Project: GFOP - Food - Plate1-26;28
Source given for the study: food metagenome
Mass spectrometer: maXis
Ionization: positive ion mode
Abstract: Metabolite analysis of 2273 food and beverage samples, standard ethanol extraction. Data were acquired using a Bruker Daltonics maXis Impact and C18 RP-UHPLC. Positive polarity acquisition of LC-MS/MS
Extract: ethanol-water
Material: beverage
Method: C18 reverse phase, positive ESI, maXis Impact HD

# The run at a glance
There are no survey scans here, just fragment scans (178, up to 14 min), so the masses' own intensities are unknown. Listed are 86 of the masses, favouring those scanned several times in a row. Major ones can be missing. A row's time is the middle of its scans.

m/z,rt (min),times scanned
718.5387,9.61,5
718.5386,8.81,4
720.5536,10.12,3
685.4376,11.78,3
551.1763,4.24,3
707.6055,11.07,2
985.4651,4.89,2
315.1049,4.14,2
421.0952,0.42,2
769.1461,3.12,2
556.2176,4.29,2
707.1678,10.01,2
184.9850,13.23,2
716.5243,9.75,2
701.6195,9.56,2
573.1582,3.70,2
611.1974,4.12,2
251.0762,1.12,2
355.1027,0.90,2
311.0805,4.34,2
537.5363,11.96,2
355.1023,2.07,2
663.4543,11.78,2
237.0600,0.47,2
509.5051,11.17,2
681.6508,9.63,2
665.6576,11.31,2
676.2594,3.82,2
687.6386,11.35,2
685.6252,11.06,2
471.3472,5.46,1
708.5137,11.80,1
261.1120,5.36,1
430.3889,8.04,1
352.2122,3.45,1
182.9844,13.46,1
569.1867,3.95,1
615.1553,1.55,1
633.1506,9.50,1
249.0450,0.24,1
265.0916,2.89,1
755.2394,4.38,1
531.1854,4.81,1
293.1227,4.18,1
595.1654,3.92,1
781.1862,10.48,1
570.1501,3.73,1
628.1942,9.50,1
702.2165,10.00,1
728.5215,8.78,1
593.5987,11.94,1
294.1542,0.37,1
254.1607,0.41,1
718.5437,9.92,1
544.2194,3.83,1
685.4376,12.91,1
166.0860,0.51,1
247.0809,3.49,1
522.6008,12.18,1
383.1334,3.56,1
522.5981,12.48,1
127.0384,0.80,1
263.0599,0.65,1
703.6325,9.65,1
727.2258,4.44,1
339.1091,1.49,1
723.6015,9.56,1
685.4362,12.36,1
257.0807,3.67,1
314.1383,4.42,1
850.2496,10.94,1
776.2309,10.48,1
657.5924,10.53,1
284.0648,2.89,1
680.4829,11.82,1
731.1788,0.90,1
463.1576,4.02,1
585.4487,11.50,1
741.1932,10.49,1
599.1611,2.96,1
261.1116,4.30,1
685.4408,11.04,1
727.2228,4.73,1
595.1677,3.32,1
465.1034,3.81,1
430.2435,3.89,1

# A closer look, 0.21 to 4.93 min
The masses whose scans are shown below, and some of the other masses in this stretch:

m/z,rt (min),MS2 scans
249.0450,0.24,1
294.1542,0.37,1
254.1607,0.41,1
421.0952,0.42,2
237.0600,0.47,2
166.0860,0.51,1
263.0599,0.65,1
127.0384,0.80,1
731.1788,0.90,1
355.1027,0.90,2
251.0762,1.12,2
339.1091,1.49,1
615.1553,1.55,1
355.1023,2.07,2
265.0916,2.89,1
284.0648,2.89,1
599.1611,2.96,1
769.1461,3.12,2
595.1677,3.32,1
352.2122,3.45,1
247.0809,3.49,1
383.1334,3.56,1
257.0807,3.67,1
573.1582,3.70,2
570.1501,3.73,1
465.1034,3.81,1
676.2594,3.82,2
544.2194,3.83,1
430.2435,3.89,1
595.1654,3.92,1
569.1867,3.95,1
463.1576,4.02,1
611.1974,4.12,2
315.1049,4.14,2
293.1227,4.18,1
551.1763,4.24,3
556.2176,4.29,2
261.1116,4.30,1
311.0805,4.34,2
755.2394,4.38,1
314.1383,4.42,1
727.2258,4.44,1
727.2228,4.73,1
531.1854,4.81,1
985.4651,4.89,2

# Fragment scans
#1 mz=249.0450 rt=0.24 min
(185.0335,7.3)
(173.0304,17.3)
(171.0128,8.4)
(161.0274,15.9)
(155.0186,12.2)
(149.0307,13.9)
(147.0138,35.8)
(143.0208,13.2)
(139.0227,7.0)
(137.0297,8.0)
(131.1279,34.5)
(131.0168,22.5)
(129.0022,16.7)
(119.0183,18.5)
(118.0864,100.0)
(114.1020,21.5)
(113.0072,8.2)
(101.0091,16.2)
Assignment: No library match. No confident formula.

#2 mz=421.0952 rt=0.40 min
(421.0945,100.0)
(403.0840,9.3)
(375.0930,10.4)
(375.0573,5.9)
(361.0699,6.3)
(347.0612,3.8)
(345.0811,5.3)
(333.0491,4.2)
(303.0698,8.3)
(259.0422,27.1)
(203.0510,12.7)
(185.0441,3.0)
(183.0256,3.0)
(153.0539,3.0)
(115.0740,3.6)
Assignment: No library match. No confident formula. Neutral losses: H2O to 403.0840, C6H10O5 to 259.0422.

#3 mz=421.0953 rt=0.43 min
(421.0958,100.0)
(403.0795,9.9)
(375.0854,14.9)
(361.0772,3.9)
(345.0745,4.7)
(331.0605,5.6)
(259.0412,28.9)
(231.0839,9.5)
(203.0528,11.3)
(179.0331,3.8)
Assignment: C14H22NaO13+; most likely C14H22O13 as [M+Na]+. No structure assigned. (p = 0.89).
Peak assignments: 179.0331: C9H7O4+; 203.0528: C6H12NaO6+; 231.0839: C8H16NaO6+ loss of C6H6O7; 259.0412: C8H12NaO8+ loss of C6H10O5; 361.0772: C14H17O11+; 421.0958: C14H22NaO13+ (precursor)

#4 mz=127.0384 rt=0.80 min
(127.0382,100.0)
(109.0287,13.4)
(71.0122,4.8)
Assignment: Ion formula C6H7O3+; adduct and structure open. A better scan would help confirm this. (p = 0.92).
Peak assignments: 71.0122: C3H3O2+ loss of C3H4O; 109.0287: C6H5O2+ loss of H2O; 127.0382: C6H7O3+ (precursor)

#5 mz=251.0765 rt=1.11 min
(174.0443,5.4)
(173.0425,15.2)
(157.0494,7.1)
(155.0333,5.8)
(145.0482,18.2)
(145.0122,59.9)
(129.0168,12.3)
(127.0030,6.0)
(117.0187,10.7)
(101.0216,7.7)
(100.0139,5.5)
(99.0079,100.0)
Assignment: C9H15O8+; most likely C9H14O8 as [M+H]+. No structure assigned. (p = 0.86).
Peak assignments: 99.0079: C4H3O3+ loss of C5H12O5; 117.0187: C4H5O4+ loss of C5H10O4; 127.0030: C5H3O4+; 145.0122: C5H5O5+ loss of C4H10O3; 155.0333: C7H7O4+; 157.0494: C7H9O4+ loss of C2H6O4

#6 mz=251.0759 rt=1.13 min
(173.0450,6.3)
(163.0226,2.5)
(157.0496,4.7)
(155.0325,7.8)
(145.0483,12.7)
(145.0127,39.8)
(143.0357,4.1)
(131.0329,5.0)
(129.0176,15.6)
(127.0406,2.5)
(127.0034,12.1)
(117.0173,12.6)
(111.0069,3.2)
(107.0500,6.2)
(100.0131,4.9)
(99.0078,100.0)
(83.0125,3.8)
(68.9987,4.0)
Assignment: C9H15O8+; most likely C9H14O8 as [M+H]+. No structure assigned. (p = 0.86).
Peak assignments: 99.0078: C4H3O3+ loss of C5H12O5; 117.0173: C4H5O4+ loss of C5H10O4; 127.0034: C5H3O4+; 129.0176: C5H5O4+ loss of C4H10O4; 131.0329: C5H7O4+ loss of C4H8O4; 145.0127: C5H5O5+ loss of C4H10O3; 157.0496: C7H9O4+ loss of C2H6O4; 173.0450: C7H9O5+ loss of C2H6O3

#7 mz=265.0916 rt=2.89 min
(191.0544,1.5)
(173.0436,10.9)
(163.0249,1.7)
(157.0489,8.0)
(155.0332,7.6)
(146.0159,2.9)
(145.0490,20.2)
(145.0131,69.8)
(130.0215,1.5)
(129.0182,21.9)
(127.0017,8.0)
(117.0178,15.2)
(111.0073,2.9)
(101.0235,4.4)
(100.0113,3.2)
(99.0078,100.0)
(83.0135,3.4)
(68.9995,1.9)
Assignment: C10H17O8+; most likely C10H16O8 as [M+H]+. No structure assigned. (p = 0.97).
Ranked candidates for C10H16O8 [M+H]+: CCOC(=O)C(O)C(O)(CC(=O)O)C(=O)OCC (in silico), p=0.08; 2,5-diethoxy-1,4-dioxane-2,5-dicarboxylic acid, CCOC1(C(=O)O)COC(OCC)(C(=O)O)CO1, p=0.03; other, p=0.89
Peak assignments: 99.0078: C4H3O3+ loss of C6H14O5; 101.0235: C4H5O3+ loss of C6H12O5; 117.0178: C4H5O4+ loss of C6H12O4; 127.0017: C5H3O4+; 129.0182: C5H5O4+ loss of C5H12O4; 145.0131: C5H5O5+ loss of C5H12O3; 145.0490: C6H9O4+ loss of C4H8O4; 155.0332: C7H7O4+; 157.0489: C7H9O4+ loss of C3H8O4; 173.0436: C7H9O5+ loss of C3H8O3

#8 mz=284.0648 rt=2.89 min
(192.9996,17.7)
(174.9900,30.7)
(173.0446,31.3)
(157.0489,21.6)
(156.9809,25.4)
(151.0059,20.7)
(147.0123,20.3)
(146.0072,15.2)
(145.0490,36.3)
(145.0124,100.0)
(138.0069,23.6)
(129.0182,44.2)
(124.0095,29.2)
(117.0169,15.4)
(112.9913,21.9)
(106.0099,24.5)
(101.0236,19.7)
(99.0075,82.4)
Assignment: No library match. No confident formula. Neutral losses: C6H10O4 to 138.0069. Low-mass fragments fit 101.0236 C4H5O3+, 99.0075 C4H3O3+.

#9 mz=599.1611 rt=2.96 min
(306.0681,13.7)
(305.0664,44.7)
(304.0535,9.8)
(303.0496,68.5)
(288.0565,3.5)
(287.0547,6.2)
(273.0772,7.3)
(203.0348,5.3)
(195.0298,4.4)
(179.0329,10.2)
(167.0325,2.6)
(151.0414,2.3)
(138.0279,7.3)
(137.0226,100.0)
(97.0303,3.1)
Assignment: Ion formula C26H31O16+; adduct and structure open. (p = 0.92).
Peak assignments: 137.0226: C7H5O3+; 179.0329: C9H7O4+; 287.0547: C15H11O6+; 303.0496: C15H11O7+; 305.0664: C15H13O7+

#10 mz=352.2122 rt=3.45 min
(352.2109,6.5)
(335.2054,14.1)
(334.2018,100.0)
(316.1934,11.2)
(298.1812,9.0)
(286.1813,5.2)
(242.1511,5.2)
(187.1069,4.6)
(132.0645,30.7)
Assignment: C19H30NO5+; most likely C19H29NO5 as [M+H]+. No structure assigned. (p = 0.94).
Peak assignments: 132.0645: C5H10NO3+; 286.1813: C18H24NO2+; 298.1812: C19H24NO2+ loss of 3 H2O; 334.2018: C19H28NO4+ loss of H2O; 352.2109: C19H30NO5+ (precursor)

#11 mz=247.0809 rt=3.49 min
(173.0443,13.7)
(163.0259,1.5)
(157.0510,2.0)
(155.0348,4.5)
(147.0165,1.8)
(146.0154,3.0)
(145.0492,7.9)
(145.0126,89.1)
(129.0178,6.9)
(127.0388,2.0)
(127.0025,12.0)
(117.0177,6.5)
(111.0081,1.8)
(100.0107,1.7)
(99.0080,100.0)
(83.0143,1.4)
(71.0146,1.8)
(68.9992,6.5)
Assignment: C10H15O7+; most likely C10H14O7 as [M+H]+. No structure assigned. (p = 0.94).
Ranked candidates for C10H14O7 [M+H]+: diethyl (2S,3R)-3-hydroxy-5-oxooxolane-2,3-dicarboxylate, CCOC(=O)C1OC(=O)CC1(O)C(=O)OCC, p=0.21; CCOC(=O)C1CC(O)(C(=O)OCC)C(=O)O1 (in silico), p=0.03; other, p=0.76
Peak assignments: 99.0080: C4H3O3+ loss of C6H12O4; 117.0177: C4H5O4+ loss of C6H10O3; 127.0025: C5H3O4+ loss of C5H12O3; 129.0178: C5H5O4+ loss of C5H10O3; 145.0126: C5H5O5+ loss of C5H10O2; 145.0492: C6H9O4+ loss of C4H6O3; 173.0443: C7H9O5+ loss of C3H6O2

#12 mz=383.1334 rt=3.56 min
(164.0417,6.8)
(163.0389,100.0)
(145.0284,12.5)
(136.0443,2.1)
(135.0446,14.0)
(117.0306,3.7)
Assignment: C18H23O9+; most likely C18H22O9 as [M+H]+. No structure assigned. (p = 0.93).
Ranked candidates for C18H22O9 [M+H]+: Ethyl chlorogenate, CCOC(=O)C1(O)CC(O)C(O)C(OC(=O)C=Cc2ccc(O)c(O)c2)C1, p=0.44; Ethyl 4-O-caffeoylquinate, CCOC(=O)C1(O)CC(O)C(OC(=O)C=Cc2ccc(O)c(O)c2)C(O)C1, p=0.06; COC(=O)C1(O)CC(O)C(OC(=O)C=Cc2ccc(O)c(OC)c2)C(O)C1, p=0.03; other, p=0.47
Peak assignments: 135.0446: C8H7O2+; 145.0284: C9H5O2+; 163.0389: C9H7O3+

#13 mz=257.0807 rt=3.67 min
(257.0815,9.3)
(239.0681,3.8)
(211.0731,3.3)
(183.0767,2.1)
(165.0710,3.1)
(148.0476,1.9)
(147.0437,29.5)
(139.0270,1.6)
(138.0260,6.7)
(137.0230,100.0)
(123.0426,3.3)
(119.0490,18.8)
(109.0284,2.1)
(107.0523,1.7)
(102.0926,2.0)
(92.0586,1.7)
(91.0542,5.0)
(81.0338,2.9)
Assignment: Ion formula C15H13O4+; adduct and structure open. (p = 1.00). Class: Linear 1,3-diarylpropanoids.
Peak assignments: 91.0542: C7H7+ loss of C8H6O4; 119.0490: C8H7O+ loss of C7H6O3; 137.0230: C7H5O3+ loss of C8H8O; 147.0437: C9H7O2+ loss of C6H6O2; 257.0815: C15H13O4+ (precursor)

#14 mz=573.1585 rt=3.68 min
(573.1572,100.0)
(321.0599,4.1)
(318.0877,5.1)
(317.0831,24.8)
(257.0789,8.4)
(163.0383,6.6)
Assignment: C26H30NaO13+; most likely C26H30O13 as [M+Na]+. No structure assigned. (p = 0.71).
Ranked candidates for C26H30O13 [M+Na]+: Isoliquiritin apioside, O=C(C=Cc1ccc(OC2OC(CO)C(O)C(O)C2OC2OCC(O)(CO)C2O)cc1)c1ccc(O)cc1O, p=0.07; Liquiritin apioside, O=C1CC(c2ccc(OC3OC(CO)C(O)C(O)C3OC3OCC(O)(CO)C3O)cc2)Oc2cc(O)ccc21, p=0.03; other, p=0.90
Peak assignments: 163.0383: C9H7O3+; 257.0789: C13H14NaO4+; 317.0831: C11H18NaO9+; 321.0599: C15H13O8+; 573.1572: C26H30NaO13+ (precursor)

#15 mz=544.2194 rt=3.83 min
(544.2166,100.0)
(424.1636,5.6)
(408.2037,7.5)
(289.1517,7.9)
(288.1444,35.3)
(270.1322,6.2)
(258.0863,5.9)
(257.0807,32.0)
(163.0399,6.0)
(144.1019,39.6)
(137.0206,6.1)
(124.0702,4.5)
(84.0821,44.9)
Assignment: C28H34NO10+; most likely C28H33NO10 as [M+H]+. No structure assigned. (p = 0.94).
Peak assignments: 144.1019: C7H14NO2+; 257.0807: C15H13O4+; 270.1322: C13H20NO5+; 288.1444: C13H22NO6+; 544.2166: C28H34NO10+ (precursor)

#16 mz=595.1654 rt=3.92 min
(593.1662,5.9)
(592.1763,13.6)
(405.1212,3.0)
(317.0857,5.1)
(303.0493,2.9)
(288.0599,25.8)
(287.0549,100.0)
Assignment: Ion formula C27H31O15+; adduct and structure open. (p = 1.00). Class: Flavonoids.
Peak assignments: 287.0549: C15H11O6+; 317.0857: C13H17O9+

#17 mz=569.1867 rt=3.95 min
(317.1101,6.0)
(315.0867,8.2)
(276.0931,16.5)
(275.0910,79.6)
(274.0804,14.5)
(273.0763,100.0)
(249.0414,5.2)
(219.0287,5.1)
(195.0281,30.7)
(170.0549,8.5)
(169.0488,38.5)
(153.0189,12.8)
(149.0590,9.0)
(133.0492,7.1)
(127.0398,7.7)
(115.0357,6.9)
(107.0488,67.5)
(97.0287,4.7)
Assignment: C26H33O14+; most likely C26H32O14 as [M+H]+. No structure assigned. (p = 0.99). Class: Flavonoids.
Ranked candidates for C26H32O14 [M+H]+: Phloretin xylosyl-galactoside, O=C(CCc1ccc(O)cc1)c1c(O)cc(O)cc1OC1OC(CO)C(O)C(O)C1OC1OC(CO)C(O)C1O, p=0.09; O=C(CCc1ccc(O)cc1)c1c(O)cc(OC2OC(CO)C(O)C(O)C2OC2OCC(O)(CO)C2O)cc1O (in silico), p=0.07; O=C(CCc1ccc(O)cc1)c1c(O)cc(O)cc1OC1OC(COC2OCC(O)C(O)C2O)C(O)C(O)C1O, p=0.05; other, p=0.79
Peak assignments: 97.0287: C5H5O2+; 107.0488: C7H7O+; 133.0492: C5H9O4+; 149.0590: C9H9O2+; 153.0189: C7H5O4+; 169.0488: C8H9O4+; 195.0281: C9H7O5+; 219.0287: C11H7O5+; 273.0763: C15H13O5+; 275.0910: C15H15O5+; 315.0867: C17H15O6+

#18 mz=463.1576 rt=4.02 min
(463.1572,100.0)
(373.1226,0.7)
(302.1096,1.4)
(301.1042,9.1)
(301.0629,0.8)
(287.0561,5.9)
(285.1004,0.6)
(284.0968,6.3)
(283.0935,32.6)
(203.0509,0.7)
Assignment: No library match. Tentative formulas, best first: C17H28N4O9P+ 0.09. Neutral losses: C6H10O5 to 301.1042, C6H12O6 to 283.0935.

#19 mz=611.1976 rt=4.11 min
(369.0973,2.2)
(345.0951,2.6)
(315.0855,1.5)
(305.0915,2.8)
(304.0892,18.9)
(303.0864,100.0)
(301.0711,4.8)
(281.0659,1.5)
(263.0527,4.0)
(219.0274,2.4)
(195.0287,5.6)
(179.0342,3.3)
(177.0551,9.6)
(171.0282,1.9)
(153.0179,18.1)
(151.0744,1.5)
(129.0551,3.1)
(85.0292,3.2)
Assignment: [M+H]+ of C28H34O15; a weak lead is Hesperidin, COc1ccc(C2CC(=O)c3c(O)cc(OC4OC(COC5OC(C)C(O)C(O)C5O)C(O)C(O)C4O)cc3O2)cc1O or something close to it. (p = 0.52). Class: Flavonoids.
Peak assignments: 153.0179: C7H5O4+; 177.0551: C10H9O3+; 195.0287: C9H7O5+; 301.0711: C16H13O6+; 303.0864: C16H15O6+

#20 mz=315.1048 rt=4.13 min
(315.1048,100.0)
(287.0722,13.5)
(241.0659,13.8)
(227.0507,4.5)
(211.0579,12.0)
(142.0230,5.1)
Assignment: C12H20NaO8+; most likely C12H20O8 as [M+Na]+. No structure assigned. (p = 0.92).
Ranked candidates for C12H20O8 [M+Na]+: triethyl (1S,2R)-1,2-dihydroxypropane-1,2,3-tricarboxylate, CCOC(=O)CC(O)(C(=O)OCC)C(O)C(=O)OCC (in silico), p=0.06; CCOC(=O)CC(O)(CC(=O)OCCO)C(=O)OCC (in silico), p=0.04; other, p=0.90
Peak assignments: 211.0579: C8H12NaO5+ loss of C4H8O3; 287.0722: C10H16NaO8+ loss of C2H4; 315.1048: C12H20NaO8+ (precursor)

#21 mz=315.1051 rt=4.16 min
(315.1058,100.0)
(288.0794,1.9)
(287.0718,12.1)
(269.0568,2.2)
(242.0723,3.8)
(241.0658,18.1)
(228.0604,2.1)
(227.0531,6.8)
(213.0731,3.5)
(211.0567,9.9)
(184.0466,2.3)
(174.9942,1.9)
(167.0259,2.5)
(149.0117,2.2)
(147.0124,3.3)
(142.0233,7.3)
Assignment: C12H20NaO8+; most likely C12H20O8 as [M+Na]+. No structure assigned. (p = 0.89).
Ranked candidates for C12H20O8 [M+Na]+: triethyl (1S,2R)-1,2-dihydroxypropane-1,2,3-tricarboxylate, CCOC(=O)CC(O)(C(=O)OCC)C(O)C(=O)OCC (in silico), p=0.06; CCOC(=O)CC(O)(CC(=O)OCCO)C(=O)OCC (in silico), p=0.04; other, p=0.90
Peak assignments: 211.0567: C8H12NaO5+ loss of C4H8O3; 213.0731: C8H14NaO5+ loss of C4H6O3; 227.0531: C8H12NaO6+ loss of C4H8O2; 287.0718: C10H16NaO8+ loss of C2H4; 315.1058: C12H20NaO8+ (precursor)

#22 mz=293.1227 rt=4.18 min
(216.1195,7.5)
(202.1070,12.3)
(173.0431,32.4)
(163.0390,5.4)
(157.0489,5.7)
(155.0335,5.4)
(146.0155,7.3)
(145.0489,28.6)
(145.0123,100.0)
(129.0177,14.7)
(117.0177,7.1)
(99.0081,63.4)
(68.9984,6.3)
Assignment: Elutes with scan 20, and together they fit one molecule, C12H20O8, as [M+Na]+ there and [M+H]+ here. That would make the ion C12H21O8+.
Ranked candidates for C12H20O8 [M+H]+: triethyl (1S,2R)-1,2-dihydroxypropane-1,2,3-tricarboxylate, CCOC(=O)CC(O)(C(=O)OCC)C(O)C(=O)OCC (in silico), p=0.04; C=C(OOCC)C(O)(C(=O)OCC)C(O)C(=O)OCC, p=0.04; triethyl 2-hydroperoxypropane-1,2,3-tricarboxylate, CCOC(=O)CC(CC(=O)OCC)(OO)C(=O)OCC, p=0.03; other, p=0.89
Peak assignments: 99.0081: C4H3O3+ loss of C8H18O5; 117.0177: C4H5O4+ loss of C8H16O4; 129.0177: C5H5O4+ loss of C7H16O4; 145.0123: C5H5O5+ loss of C7H16O3; 145.0489: C6H9O4+ loss of C6H12O4; 155.0335: C7H7O4+; 157.0489: C7H9O4+ loss of C5H12O4; 163.0390: C9H7O3+

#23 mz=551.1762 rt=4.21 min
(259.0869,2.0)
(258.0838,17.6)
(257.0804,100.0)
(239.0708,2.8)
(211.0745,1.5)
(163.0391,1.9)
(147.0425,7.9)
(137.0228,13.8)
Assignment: C26H31O13+; most likely C26H30O13 as [M+H]+. No structure assigned. (p = 0.98). Class: Flavonoids.
Ranked candidates for C26H30O13 [M+H]+: Neoliquiritin 2''-apioside, O=C1CC(c2ccc(O)cc2)Oc2cc(OC3OC(CO)C(O)C(O)C3OC3OCC(O)(CO)C3O)ccc21, p=0.26; Liquiritin apioside, O=C1CC(c2ccc(OC3OC(CO)C(O)C(O)C3OC3OCC(O)(CO)C3O)cc2)Oc2cc(O)ccc21, p=0.16; Isoliquiritin apioside, O=C(C=Cc1ccc(OC2OC(CO)C(O)C(O)C2OC2OCC(O)(CO)C2O)cc1)c1ccc(O)cc1O, p=0.09; Liguiritigenin-7-O-apiosyl-4'-O-glucoside, O=C1CC(c2ccc(OC3OC(CO)C(O)C(O)C3O)cc2)Oc2cc(OC3OCC(O)(CO)C3O)ccc21, p=0.05; other, p=0.44
Peak assignments: 137.0228: C7H5O3+; 257.0804: C15H13O4+

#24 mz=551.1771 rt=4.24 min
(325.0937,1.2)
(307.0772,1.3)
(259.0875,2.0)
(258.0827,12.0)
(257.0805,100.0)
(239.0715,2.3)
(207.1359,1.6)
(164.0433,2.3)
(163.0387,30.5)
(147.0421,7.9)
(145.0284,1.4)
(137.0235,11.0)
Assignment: C26H31O13+; most likely C26H30O13 as [M+H]+. No structure assigned. (p = 0.97). Class: Flavonoids.
Ranked candidates for C26H30O13 [M+H]+: Neoliquiritin 2''-apioside, O=C1CC(c2ccc(O)cc2)Oc2cc(OC3OC(CO)C(O)C(O)C3OC3OCC(O)(CO)C3O)ccc21, p=0.26; Liquiritin apioside, O=C1CC(c2ccc(OC3OC(CO)C(O)C(O)C3OC3OCC(O)(CO)C3O)cc2)Oc2cc(O)ccc21, p=0.16; Isoliquiritin apioside, O=C(C=Cc1ccc(OC2OC(CO)C(O)C(O)C2OC2OCC(O)(CO)C2O)cc1)c1ccc(O)cc1O, p=0.09; Liguiritigenin-7-O-apiosyl-4'-O-glucoside, O=C1CC(c2ccc(OC3OC(CO)C(O)C(O)C3O)cc2)Oc2cc(OC3OCC(O)(CO)C3O)ccc21, p=0.05; other, p=0.44
Peak assignments: 137.0235: C7H5O3+; 163.0387: C9H7O3+; 257.0805: C15H13O4+

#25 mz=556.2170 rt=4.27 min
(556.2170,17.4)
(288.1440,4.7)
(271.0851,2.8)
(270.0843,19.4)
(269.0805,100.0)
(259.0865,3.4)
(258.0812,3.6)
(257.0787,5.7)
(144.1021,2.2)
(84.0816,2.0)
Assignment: C29H33NO10, [M+H]+, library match (level 2). SMILES COc1ccc(-c2coc3cc(OC4OC(COC(=O)CC5CCNCC5)C(O)C(O)C4O)ccc3c2=O)cc1 A positional isomer or stereoisomer could give the same spectrum.
Peak assignments: 84.0816: C5H10N+; 144.1021: C7H14NO2+; 269.0805: C16H13O4+; 288.1440: C13H22NO6+; 556.2170: C29H34NO10+ (precursor)

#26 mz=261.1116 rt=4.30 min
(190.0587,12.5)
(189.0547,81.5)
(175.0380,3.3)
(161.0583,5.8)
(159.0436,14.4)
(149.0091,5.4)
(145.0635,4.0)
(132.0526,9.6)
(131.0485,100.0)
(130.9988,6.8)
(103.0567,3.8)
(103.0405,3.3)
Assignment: C15H17O4+; most likely C15H16O4 as [M+H]+. No structure assigned. (p = 0.73). Class: Coumarins and derivatives.
Ranked candidates: Meranzin, COc1ccc2ccc(=O)oc2c1CC(O)C(C)(C)O as [M+H-H2O]+, p=0.13; Isomeranzin, COc1ccc2ccc(=O)oc2c1CC(=O)C(C)C as [M+H]+, p=0.09; Meranzin, COc1ccc2ccc(=O)oc2c1CC1OC1(C)C as [M+H]+, p=0.08; other, p=0.70
Peak assignments: 131.0485: C9H7O+ loss of C6H10O3; 159.0436: C10H7O2+ loss of C5H10O2; 189.0547: C11H9O3+ loss of C4H8O

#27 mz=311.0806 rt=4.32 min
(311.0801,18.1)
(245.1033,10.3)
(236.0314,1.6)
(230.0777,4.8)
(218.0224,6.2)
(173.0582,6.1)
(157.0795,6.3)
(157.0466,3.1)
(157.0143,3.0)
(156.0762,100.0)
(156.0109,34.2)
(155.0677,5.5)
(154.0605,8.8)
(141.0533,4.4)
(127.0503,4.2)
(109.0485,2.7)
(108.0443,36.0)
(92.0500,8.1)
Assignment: Likely Sulfadimethoxine, COc1cc(NS(=O)(=O)c2ccc(N)cc2)nc(OC)n1 (C12H14N4O4S, [M+H]+). (p = 0.79). Class: Benzene and substituted derivatives.
Ranked candidates for C12H14N4O4S [M+H]+: Sulfadimethoxine, COc1cc(NS(=O)(=O)c2ccc(N)cc2)nc(OC)n1, p=0.79; sulphamoprine, COc1cc(OC)nc(NS(=O)(=O)c2ccc(N)cc2)n1, p=0.09; Sulfadoxine, COc1ncnc(NS(=O)(=O)c2ccc(N)cc2)c1OC, p=0.05; other, p=0.07
Peak assignments: 92.0500: C6H6N+; 108.0443: C6H6NO+; 127.0503: C5H7N2O2+ loss of C7H8N2O2S; 154.0605: C6H8N3O2+ loss of C6H7NO2S; 156.0109: C6H6NO2S+ loss of C6H9N3O2; 156.0762: C6H10N3O2+ loss of C6H5NO2S; 218.0224: C6H8N3O4S+ loss of C6H7N; 245.1033: C12H13N4O2+ loss of H2O2S; 311.0801: C12H15N4O4S+ (precursor)

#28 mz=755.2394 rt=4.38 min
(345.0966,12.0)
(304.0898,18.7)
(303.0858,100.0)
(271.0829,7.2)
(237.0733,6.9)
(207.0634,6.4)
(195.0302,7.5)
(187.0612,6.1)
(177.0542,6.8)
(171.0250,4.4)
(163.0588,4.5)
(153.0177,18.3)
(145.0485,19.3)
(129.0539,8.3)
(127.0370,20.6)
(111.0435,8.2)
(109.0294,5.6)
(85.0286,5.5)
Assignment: C34H43O19+; most likely C34H42O19 as [M+H]+. No structure assigned. (p = 0.97).
Ranked candidates for C34H42O19 [M+H]+: Brutieridin, COc1ccc(C2CC(=O)c3c(O)cc(OC4OC(COC(=O)CC(C)(O)CC(=O)O)C(O)C(O)C4OC4OC(C)C(O)C(O)C4O)cc3O2)cc1O, p=0.23; COc1cc(C2CC(=O)c3c(O)cc(OC4OC(COC(=O)CC(C)(O)CC(=O)O)C(O)C(O)C4OC4OC(C)C(O)C(O)C4O)cc3O2)ccc1O, p=0.18; other, p=0.59
Peak assignments: 85.0286: C4H5O2+; 111.0435: C6H7O2+; 129.0539: C6H9O3+; 145.0485: C6H9O4+; 153.0177: C7H5O4+; 177.0542: C10H9O3+; 303.0858: C16H15O6+; 345.0966: C18H17O7+

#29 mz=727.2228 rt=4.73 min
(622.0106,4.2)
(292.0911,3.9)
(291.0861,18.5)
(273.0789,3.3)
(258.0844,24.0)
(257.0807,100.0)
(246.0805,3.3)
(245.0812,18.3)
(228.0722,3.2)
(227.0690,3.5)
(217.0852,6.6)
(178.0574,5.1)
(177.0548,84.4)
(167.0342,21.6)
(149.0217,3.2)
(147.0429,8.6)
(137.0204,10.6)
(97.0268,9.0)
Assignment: C36H39O16+; most likely C36H38O16 as [M+H]+. No structure assigned. (p = 0.91). Class: Flavonoids.
Ranked candidates for C36H38O16 [M+H]+: Licorice glycoside A, COc1cc(C=CC(=O)OCC2(O)COC(OC3C(Oc4ccc(C=CC(=O)c5ccc(O)cc5O)cc4)OC(CO)C(O)C3O)C2O)ccc1O, p=0.27; Licorice glycoside C1, COc1cc(C=CC(=O)OCC2(O)COC(OC3C(Oc4ccc(C5CC(=O)c6ccc(O)cc6O5)cc4)OC(CO)C(O)C3O)C2O)ccc1O, p=0.26; other, p=0.47
Peak assignments: 147.0429: C9H7O2+; 167.0342: C8H7O4+; 177.0548: C10H9O3+; 217.0852: C13H13O3+; 245.0812: C14H13O4+; 257.0807: C15H13O4+; 291.0861: C15H15O6+

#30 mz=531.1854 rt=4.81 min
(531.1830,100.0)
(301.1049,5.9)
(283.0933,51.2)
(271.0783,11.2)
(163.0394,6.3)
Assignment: Ion formula probably C25H32NaO11+. (p = 0.55).
Peak assignments: 163.0394: C9H7O3+; 271.0783: C10H16NaO7+; 283.0933: C15H16NaO4+; 531.1830: C25H32NaO11+ (precursor)

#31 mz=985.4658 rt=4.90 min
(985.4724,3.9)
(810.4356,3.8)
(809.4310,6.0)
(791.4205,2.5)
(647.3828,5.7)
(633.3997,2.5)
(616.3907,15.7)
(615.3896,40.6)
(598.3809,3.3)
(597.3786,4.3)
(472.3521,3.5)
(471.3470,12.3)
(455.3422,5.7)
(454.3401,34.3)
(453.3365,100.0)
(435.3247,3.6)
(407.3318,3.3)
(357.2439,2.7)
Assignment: [M+H]+ of C48H72O21; a weak lead is CC1(C(=O)OC2OC(CO)C(O)C(O)C2O)CCC2(C)CCC3(C)C(=CC(=O)C4C5(C)CCC(OC6OC(C(=O)O)C(O)C(O)C6OC6OC(C(=O)O)C(O)C(O)C6O)C(C)(C)C5CCC43C)C2C1 or something close to it. (p = 0.62).
Peak assignments: 453.3365: C30H45O3+; 471.3470: C30H47O4+; 597.3786: C36H53O7+; 615.3896: C36H55O8+; 647.3828: C29H59O15+; 809.4310: C42H65O15+ loss of C6H8O6; 985.4724: C48H73O21+ (precursor)

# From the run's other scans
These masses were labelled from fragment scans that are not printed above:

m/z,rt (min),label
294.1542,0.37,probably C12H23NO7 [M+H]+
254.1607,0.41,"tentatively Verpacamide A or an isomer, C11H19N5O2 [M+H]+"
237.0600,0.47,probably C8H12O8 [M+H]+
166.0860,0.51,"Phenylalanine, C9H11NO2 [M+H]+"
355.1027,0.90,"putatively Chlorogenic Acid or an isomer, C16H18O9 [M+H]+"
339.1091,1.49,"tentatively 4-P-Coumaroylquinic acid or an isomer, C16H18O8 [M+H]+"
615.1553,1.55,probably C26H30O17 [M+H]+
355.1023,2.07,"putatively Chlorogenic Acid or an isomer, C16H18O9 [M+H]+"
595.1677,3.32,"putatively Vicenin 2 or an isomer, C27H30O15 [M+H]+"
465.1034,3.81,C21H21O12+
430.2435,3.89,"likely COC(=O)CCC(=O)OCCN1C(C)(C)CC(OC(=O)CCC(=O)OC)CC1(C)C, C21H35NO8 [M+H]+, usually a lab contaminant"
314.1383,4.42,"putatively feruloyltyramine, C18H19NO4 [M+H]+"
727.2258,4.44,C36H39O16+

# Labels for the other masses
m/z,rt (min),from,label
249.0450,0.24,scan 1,unlabelled
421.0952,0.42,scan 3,probably C14H22O13 [M+Na]+
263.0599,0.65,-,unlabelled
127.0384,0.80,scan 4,probably C6H7O3+
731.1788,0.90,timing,probably [2M+Na]+ of the molecule that gives 355.1027 (putatively Chlorogenic Acid or an isomer)
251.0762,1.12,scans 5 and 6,probably C9H14O8 [M+H]+
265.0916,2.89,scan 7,probably C10H16O8 [M+H]+
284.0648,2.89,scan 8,unlabelled
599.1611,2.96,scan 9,C26H31O16+
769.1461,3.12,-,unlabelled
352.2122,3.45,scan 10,probably C19H29NO5 [M+H]+
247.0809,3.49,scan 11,probably C10H14O7 [M+H]+
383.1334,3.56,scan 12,probably C18H22O9 [M+H]+
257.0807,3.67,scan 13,C15H13O4+
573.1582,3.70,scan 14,probably C26H30O13 [M+Na]+
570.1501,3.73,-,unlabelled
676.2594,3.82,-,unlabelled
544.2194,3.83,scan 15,probably C28H33NO10 [M+H]+
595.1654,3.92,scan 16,C27H31O15+
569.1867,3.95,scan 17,probably C26H32O14 [M+H]+
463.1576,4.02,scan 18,unlabelled
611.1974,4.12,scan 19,"tentatively Hesperidin or an isomer, C28H34O15 [M+H]+"
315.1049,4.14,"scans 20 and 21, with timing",probably [M+Na]+ of the molecule that gives 293.1227 (C12H20O8)
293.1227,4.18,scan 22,probably C12H20O8 [M+H]+
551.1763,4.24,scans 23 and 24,probably C26H30O13 [M+H]+
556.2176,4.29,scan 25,"putatively COc1ccc(-c2coc3cc(OC4OC(COC(=O)CC5CCNCC5)C(O)C(O)C4O)ccc3c2=O)cc1 or an isomer, C29H33NO10 [M+H]+"
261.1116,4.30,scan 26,probably C15H16O4 [M+H]+
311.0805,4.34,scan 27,"likely Sulfadimethoxine, C12H14N4O4S [M+H]+, often an added standard"
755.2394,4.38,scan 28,probably C34H42O19 [M+H]+
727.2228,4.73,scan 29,probably C36H38O16 [M+H]+
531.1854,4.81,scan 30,tentatively C25H32NaO11+
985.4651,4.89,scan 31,"tentatively CC1(C(=O)OC2OC(CO)C(O)C(O)C2O)CCC2(C)CCC3(C)C(=CC(=O)C4C5(C)CCC(OC6OC(C(=O)O)C(O)C(O)C6OC6OC(C(=O)O)C(O)C(O)C6O)C(C)(C)C5CCC43C)C2C1 or an isomer, C48H72O21 [M+H]+"

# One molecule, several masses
- At 0.90 min, 2 masses probably come from one molecule, putatively Chlorogenic Acid or an isomer (C16H18O9): 355.1027 [M+H]+ and 731.1788 [2M+Na]+.
- At 4.18 min, 2 masses probably come from one molecule, C12H20O8: 293.1227 [M+H]+ and 315.1049 [M+Na]+.